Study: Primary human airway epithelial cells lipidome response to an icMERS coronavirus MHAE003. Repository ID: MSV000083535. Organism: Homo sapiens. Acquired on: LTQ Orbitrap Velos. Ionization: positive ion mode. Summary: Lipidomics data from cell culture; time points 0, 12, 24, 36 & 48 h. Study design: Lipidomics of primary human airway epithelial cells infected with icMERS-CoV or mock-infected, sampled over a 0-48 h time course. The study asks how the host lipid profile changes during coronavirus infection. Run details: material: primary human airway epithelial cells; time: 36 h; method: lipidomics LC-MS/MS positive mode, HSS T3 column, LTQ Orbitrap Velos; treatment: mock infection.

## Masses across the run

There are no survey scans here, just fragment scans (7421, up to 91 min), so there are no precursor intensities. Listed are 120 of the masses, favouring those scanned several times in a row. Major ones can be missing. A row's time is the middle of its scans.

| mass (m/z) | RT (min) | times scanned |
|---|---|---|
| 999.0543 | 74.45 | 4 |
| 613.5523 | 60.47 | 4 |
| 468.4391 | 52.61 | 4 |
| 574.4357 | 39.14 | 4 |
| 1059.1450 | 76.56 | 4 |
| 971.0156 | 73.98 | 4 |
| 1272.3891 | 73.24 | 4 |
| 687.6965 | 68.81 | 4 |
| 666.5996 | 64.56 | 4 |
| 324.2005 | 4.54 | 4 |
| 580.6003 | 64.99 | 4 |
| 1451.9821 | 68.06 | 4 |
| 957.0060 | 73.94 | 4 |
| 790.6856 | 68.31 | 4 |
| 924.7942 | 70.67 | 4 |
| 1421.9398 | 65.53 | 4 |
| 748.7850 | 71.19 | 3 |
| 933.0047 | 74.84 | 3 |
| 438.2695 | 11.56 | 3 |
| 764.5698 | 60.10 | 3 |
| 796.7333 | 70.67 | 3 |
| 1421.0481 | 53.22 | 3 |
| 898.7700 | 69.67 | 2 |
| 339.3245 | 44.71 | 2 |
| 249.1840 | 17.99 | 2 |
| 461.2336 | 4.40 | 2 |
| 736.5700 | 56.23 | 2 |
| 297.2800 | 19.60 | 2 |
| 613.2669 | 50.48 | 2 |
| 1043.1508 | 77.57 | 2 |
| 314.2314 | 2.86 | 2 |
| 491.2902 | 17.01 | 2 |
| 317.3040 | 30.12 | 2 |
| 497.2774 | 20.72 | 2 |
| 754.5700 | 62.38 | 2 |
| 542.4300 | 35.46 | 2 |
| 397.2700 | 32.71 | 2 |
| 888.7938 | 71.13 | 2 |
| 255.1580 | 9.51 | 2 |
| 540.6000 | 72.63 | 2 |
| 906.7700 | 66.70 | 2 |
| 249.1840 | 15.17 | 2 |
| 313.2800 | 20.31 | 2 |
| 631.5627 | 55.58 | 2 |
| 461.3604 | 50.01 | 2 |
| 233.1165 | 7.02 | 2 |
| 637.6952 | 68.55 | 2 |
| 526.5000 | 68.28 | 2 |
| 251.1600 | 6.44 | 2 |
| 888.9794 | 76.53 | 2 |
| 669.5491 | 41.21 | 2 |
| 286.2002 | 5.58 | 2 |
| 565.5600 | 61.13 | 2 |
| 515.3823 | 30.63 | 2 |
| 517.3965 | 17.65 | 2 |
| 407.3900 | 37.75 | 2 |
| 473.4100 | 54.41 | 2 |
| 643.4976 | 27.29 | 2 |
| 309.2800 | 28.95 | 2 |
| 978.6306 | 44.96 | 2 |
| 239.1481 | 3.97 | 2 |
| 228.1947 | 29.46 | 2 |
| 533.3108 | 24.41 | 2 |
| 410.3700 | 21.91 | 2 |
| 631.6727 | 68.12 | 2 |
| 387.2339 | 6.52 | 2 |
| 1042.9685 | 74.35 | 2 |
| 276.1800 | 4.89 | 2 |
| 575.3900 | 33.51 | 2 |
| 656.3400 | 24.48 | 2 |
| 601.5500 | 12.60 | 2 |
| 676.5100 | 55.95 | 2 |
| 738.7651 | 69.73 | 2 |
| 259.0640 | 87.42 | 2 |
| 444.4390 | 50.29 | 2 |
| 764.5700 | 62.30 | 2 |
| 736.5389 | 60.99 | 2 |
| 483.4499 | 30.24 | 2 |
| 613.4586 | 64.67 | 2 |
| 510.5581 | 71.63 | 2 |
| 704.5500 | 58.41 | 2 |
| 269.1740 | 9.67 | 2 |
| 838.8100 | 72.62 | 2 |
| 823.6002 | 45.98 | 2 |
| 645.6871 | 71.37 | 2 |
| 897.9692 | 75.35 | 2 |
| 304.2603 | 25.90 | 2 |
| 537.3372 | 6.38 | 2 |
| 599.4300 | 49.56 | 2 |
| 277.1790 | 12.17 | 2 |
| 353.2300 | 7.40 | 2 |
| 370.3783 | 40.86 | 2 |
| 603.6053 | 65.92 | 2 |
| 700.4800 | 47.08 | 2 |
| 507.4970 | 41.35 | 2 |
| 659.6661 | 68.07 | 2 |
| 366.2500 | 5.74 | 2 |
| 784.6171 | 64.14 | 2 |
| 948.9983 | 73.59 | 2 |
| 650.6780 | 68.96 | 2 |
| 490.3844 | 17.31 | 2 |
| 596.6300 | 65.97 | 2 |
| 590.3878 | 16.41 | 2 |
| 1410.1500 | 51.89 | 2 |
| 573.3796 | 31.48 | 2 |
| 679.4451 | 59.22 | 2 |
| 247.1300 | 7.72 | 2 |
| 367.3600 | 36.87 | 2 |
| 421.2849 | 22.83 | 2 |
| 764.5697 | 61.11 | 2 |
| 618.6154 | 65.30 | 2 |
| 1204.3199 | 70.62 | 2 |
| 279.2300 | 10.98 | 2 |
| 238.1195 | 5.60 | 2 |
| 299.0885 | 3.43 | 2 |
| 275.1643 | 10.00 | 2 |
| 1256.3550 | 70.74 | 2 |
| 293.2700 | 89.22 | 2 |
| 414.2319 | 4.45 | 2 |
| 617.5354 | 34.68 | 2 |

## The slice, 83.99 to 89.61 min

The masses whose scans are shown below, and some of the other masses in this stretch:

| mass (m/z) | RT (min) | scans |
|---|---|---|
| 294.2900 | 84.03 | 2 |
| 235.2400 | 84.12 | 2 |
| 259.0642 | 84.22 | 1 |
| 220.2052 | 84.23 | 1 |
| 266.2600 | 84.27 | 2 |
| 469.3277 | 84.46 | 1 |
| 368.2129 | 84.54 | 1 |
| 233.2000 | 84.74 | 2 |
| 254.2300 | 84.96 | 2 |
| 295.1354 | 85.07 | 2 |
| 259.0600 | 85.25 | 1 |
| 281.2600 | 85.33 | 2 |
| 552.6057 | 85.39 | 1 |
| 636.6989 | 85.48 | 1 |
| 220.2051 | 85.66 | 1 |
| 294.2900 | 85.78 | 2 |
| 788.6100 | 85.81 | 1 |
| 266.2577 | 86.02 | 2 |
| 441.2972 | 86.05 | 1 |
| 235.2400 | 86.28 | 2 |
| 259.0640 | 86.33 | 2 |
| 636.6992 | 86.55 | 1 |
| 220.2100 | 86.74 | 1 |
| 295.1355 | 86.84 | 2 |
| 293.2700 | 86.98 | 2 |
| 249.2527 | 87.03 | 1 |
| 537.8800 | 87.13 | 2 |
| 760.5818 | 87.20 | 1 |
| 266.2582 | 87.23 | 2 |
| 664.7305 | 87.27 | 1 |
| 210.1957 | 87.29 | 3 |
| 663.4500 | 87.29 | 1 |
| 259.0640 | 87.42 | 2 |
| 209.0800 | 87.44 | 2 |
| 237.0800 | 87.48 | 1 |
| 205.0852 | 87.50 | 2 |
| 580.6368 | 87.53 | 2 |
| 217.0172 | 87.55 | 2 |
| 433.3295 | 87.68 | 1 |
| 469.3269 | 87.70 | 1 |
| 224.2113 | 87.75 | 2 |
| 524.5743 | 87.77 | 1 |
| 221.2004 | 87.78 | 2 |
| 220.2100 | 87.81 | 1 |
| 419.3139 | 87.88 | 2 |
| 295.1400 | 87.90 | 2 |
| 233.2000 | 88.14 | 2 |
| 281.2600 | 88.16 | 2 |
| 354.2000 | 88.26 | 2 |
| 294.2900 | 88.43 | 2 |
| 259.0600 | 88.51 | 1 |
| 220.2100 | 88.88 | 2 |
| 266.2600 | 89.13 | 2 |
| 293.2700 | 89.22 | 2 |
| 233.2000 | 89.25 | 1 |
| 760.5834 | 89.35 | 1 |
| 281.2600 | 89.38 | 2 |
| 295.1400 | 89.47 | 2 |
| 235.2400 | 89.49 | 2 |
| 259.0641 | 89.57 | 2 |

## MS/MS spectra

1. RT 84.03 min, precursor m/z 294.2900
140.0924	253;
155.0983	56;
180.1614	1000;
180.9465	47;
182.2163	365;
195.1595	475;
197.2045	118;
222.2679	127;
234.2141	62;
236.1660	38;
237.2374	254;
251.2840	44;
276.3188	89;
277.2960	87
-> Ion formula C18H36N3+; adduct and structure open. This scan alone may not settle the call. Much of the strong signal is not assigned to this ion.

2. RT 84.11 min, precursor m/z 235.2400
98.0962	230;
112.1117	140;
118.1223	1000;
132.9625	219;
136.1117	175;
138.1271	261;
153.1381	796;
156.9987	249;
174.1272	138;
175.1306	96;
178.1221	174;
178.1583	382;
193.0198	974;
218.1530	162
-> The ion at 118.1223 would be the monomer if this is a proton-bound dimer.

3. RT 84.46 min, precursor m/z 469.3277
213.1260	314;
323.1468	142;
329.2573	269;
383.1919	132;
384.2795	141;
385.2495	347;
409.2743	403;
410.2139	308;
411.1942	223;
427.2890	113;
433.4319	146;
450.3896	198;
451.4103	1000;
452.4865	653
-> Ion formula probably C28H46NaO4+. This scan alone may not settle the call.

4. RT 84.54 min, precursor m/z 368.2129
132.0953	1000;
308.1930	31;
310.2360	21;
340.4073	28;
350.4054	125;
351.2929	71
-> Candidate ion formulas, none certain: C22H30N3S+ 0.22.

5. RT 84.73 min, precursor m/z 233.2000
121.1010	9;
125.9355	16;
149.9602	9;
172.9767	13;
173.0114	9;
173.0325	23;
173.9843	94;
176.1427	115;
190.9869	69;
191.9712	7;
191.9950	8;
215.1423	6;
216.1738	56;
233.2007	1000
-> Precursor loses NH3 to 216.1738. By mass alone: 121.1010 C9H13+.

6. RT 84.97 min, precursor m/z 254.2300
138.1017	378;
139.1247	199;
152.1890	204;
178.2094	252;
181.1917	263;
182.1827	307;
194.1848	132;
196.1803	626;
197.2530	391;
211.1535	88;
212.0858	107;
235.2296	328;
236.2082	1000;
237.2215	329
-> Not annotated.

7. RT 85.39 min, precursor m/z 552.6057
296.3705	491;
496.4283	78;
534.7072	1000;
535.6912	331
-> Likely inorganic or metal-containing ion. This scan alone may not settle the call.

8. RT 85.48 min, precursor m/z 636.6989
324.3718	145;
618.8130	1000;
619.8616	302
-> Ion formula probably C43H90NO+.

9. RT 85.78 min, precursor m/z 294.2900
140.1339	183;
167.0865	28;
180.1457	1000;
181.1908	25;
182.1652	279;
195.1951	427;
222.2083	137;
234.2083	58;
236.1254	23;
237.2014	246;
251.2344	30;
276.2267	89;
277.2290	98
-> Ion formula C18H36N3+; adduct and structure open. This scan alone may not settle the call. Much of the strong signal is not assigned to this ion.

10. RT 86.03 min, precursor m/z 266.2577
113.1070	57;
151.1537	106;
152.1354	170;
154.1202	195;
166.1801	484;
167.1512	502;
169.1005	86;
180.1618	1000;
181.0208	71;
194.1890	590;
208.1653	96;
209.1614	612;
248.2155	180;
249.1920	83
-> Fragment formulas: 194.1890 C13H24N+, 113.1070 C6H13N2+. Ion formula probably C16H32N3+. Much of the strong signal is not assigned to this ion.

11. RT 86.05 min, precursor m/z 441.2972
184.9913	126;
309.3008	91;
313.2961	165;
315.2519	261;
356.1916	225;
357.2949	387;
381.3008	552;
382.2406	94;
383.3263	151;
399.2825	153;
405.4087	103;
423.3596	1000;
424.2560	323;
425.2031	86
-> Ion formula probably C26H42NaO4+. This ion alone may not settle the call.

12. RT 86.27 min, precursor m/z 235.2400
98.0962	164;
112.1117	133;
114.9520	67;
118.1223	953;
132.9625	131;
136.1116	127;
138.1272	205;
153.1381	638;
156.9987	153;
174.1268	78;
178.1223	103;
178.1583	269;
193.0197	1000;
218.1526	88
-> The ion at 118.1223 would be the monomer if this is a proton-bound dimer.

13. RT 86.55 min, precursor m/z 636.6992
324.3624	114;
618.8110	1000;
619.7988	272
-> Ion formula probably C43H90NO+.

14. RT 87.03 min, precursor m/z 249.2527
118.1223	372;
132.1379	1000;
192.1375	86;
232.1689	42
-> By mass alone: 132.1379 C7H18NO+, 118.1223 C6H16NO+.

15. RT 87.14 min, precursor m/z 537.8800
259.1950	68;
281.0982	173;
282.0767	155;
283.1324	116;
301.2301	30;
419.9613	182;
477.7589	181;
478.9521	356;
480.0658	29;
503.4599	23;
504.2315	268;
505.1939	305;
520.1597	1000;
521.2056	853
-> Likely inorganic or metal-containing ion. This scan alone may not settle the call.

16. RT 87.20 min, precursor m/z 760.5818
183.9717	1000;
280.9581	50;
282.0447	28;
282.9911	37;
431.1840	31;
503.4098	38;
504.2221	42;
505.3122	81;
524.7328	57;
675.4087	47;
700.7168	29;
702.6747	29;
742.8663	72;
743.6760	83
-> Ion formula C42H83NO8P+; adduct and structure open. This scan alone may not settle the call. Much of the strong signal is not assigned to this ion.

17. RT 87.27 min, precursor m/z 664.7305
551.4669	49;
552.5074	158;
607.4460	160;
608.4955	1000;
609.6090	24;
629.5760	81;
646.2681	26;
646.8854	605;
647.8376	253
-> Likely inorganic or metal-containing ion. This scan alone may not settle the call.

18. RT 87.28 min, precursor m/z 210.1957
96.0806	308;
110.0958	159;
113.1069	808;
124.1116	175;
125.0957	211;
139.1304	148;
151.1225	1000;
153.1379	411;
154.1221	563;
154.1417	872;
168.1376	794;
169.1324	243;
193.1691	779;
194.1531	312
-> Precursor loses NH3 to 193.1691, C3H9N to 151.1225. Ion formula C12H24N3+; adduct and structure open. This scan alone may not settle the call.

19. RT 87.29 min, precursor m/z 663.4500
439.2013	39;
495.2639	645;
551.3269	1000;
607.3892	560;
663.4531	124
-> Precursor loses C4H8 to 607.3892. Likely Tris(2,4-di-tert-butylphenyl)phosphate, CC(C)(C)c1ccc(OP(=O)(Oc2ccc(C(C)(C)C)cc2C(C)(C)C)Oc2ccc(C(C)(C)C)cc2C(C)(C)C)c(C(C)(C)C)c1 (C42H63O4P, [M+H]+).
Structure candidates for C42H63O4P [M+H]+, most likely first:
Tris(2,4-di-tert-butylphenyl)phosphate, CC(C)(C)c1ccc(OP(=O)(Oc2ccc(C(C)(C)C)cc2C(C)(C)C)Oc2ccc(C(C)(C)C)cc2C(C)(C)C)c(C(C)(C)C)c1, p=80%
tris(3,5-ditert-butylphenyl) phosphate, CC(C)(C)c1cc(OP(=O)(Oc2cc(C(C)(C)C)cc(C(C)(C)C)c2)Oc2cc(C(C)(C)C)cc(C(C)(C)C)c2)cc(C(C)(C)C)c1, p=4%
not listed, p=16%

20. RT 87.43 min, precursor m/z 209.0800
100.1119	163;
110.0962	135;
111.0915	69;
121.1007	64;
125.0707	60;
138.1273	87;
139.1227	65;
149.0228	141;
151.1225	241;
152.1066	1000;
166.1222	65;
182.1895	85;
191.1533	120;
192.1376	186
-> Ion formula probably C11H13O4+. This scan alone may not settle the call.

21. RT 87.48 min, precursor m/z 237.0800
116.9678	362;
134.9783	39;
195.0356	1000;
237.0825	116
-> Likely inorganic or metal-containing ion.

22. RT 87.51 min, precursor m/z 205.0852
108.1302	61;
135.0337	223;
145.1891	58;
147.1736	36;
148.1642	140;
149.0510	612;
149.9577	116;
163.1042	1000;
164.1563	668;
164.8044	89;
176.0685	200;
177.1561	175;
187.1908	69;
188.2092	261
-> Ion formula probably C12H13O3+. This scan alone may not settle the call. Much of the strong signal is not assigned to this ion.

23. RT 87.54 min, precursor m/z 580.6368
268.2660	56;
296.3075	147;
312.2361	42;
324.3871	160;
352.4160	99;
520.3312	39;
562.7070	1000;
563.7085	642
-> Likely inorganic or metal-containing ion.

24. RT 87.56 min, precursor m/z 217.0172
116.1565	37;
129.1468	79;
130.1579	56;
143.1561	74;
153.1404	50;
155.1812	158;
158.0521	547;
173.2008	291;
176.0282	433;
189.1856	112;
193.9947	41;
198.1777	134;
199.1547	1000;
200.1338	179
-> No confident match or formula.

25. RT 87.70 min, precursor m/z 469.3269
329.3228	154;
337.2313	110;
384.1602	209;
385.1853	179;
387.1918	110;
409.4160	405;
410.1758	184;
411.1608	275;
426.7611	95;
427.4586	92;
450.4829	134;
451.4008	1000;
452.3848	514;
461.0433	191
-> Ion formula probably C28H46NaO4+. This scan alone may not settle the call.

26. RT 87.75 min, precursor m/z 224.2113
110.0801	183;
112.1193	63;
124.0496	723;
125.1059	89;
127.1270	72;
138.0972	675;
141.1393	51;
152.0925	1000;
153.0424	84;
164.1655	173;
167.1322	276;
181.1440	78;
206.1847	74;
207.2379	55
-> Ion formula C13H26N3+; adduct and structure open. This scan alone may not settle the call. Much of the strong signal is not assigned to this ion.

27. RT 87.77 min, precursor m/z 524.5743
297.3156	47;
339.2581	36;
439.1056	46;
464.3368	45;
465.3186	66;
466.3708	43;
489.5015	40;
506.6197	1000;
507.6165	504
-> Ion formula probably C35H74NO+.

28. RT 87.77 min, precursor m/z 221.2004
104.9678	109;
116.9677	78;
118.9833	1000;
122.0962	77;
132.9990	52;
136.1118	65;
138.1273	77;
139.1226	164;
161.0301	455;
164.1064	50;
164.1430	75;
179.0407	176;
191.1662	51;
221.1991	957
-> Ion formula probably C14H25N2+. This ion alone may not settle the call.

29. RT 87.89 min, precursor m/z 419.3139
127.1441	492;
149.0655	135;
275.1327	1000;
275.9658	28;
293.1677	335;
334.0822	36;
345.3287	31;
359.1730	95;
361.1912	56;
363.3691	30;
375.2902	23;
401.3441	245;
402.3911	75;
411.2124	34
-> Ion formula probably C26H43O4+. This scan alone may not settle the call. Much of the strong signal is not assigned to this ion.

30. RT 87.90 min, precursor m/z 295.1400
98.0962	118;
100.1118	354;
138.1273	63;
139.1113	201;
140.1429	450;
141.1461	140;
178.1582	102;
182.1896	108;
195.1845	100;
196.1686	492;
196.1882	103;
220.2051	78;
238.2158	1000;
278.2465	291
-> By mass alone: 140.1429 C9H18N+, 138.1273 C9H16N+, 100.1118 C6H14N+, 98.0962 C6H12N+.

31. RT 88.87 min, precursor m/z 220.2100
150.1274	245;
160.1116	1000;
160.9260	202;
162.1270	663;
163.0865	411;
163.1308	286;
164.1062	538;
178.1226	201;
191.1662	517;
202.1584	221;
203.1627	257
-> No confident match or formula.

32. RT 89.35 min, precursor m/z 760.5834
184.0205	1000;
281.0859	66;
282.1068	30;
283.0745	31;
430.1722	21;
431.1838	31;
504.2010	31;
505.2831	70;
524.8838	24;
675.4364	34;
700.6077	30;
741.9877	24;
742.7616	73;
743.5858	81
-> Ion formula probably C42H83NO8P+. This scan alone may not settle the call.

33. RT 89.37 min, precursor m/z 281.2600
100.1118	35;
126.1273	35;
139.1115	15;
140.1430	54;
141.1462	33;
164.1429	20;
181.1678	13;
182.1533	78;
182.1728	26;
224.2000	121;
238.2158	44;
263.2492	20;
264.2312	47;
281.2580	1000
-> Precursor loses H2O to 263.2492. Assigned ions: 264.2312 C17H30NO+, 238.2158 C15H28NO+, 224.2000 C14H26NO+, 182.1533 C11H20NO+, 140.1430 C9H18N+, 126.1273 C8H16N+. Ion C17H33N2O+, likely [M+H]+ of C17H32N2O; structure open.

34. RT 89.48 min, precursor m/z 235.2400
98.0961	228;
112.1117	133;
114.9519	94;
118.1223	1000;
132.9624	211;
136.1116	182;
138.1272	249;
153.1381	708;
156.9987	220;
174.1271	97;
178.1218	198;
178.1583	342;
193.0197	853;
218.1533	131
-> The ion at 118.1223 would be the monomer if this is a proton-bound dimer.

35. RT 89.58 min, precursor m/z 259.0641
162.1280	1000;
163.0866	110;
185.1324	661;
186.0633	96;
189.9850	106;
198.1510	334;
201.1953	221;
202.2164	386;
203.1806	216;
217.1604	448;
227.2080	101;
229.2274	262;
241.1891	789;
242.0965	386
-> Unassigned.

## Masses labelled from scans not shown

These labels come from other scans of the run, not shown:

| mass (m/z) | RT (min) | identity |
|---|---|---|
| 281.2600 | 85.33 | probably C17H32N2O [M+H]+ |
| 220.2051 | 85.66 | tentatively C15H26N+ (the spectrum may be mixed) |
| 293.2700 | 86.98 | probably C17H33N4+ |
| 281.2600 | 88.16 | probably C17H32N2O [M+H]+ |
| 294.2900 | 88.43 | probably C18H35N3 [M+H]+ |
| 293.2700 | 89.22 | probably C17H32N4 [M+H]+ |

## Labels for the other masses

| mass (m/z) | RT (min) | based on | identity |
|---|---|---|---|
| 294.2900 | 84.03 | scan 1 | probably C18H36N3+ (the spectrum may be mixed) |
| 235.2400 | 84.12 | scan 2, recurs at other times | unlabelled (perhaps background, or a peak's tail) |
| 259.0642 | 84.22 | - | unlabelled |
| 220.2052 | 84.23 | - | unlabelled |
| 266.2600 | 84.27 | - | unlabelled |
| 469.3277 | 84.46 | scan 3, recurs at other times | tentatively C28H46NaO4+ (perhaps background, or a peak's tail) |
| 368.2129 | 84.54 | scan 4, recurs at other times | unlabelled (perhaps background, or a peak's tail) |
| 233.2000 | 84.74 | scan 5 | unlabelled |
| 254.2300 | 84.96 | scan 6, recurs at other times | unlabelled (perhaps background, or a peak's tail) |
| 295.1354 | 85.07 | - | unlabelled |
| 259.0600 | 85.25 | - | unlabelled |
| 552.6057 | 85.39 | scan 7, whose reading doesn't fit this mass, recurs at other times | unlabelled (perhaps background, or a peak's tail) |
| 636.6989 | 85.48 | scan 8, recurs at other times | tentatively C43H90NO+ (perhaps background, or a peak's tail) |
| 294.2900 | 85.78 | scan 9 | probably C18H36N3+ (the spectrum may be mixed) |
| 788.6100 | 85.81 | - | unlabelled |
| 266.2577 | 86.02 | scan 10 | tentatively C16H32N3+ (the spectrum may be mixed) |
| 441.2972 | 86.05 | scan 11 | tentatively C26H42NaO4+ |
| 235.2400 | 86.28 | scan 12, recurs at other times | unlabelled (perhaps background, or a peak's tail) |
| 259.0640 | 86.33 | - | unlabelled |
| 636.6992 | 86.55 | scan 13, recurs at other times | tentatively C43H90NO+ (perhaps background, or a peak's tail) |
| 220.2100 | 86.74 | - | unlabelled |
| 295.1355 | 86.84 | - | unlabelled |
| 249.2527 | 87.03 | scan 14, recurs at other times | unlabelled (perhaps background, or a peak's tail) |
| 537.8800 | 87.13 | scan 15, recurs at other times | probably an inorganic or metal-containing ion (perhaps background, or a peak's tail) |
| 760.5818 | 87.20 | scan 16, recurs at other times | probably C42H83NO8P+ (the spectrum may be mixed) (perhaps background, or a peak's tail) |
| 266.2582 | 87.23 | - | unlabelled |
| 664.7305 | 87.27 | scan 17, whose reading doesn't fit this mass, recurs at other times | unlabelled (perhaps background, or a peak's tail) |
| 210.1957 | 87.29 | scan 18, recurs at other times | probably C12H24N3+ (perhaps background, or a peak's tail) |
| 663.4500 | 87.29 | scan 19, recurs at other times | likely Tris(2,4-di-tert-butylphenyl)phosphate, C42H63O4P [M+H]+, usually a lab contaminant (perhaps background, or a peak's tail) |
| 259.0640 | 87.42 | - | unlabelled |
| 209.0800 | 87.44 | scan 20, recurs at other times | tentatively C11H13O4+ (perhaps background, or a peak's tail) |
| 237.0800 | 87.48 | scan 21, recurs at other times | probably an inorganic or metal-containing ion (perhaps background, or a peak's tail) |
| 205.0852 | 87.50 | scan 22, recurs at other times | tentatively C12H13O3+ (the spectrum may be mixed) (perhaps background, or a peak's tail) |
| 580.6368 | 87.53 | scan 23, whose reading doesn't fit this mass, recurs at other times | unlabelled (perhaps background, or a peak's tail) |
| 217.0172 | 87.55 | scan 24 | unlabelled |
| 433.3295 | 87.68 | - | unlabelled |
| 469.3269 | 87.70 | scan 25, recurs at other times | tentatively C28H46NaO4+ (perhaps background, or a peak's tail) |
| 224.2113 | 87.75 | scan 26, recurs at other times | probably C13H26N3+ (the spectrum may be mixed) (perhaps background, or a peak's tail) |
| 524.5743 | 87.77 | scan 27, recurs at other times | tentatively C35H74NO+ (perhaps background, or a peak's tail) |
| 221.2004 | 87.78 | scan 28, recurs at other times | tentatively C14H25N2+ (perhaps background, or a peak's tail) |
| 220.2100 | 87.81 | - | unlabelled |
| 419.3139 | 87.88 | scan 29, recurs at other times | tentatively C26H43O4+ (the spectrum may be mixed) (perhaps background, or a peak's tail) |
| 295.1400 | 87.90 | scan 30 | unlabelled |
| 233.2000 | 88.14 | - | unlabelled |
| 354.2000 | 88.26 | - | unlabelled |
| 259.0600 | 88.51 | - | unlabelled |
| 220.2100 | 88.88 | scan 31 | unlabelled |
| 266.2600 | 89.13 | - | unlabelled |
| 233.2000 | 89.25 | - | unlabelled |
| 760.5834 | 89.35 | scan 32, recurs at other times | tentatively C42H83NO8P+ (perhaps background, or a peak's tail) |
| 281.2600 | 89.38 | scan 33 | probably C17H32N2O [M+H]+ |
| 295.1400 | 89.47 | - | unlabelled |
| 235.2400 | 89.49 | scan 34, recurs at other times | unlabelled (perhaps background, or a peak's tail) |
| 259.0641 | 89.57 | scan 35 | unlabelled |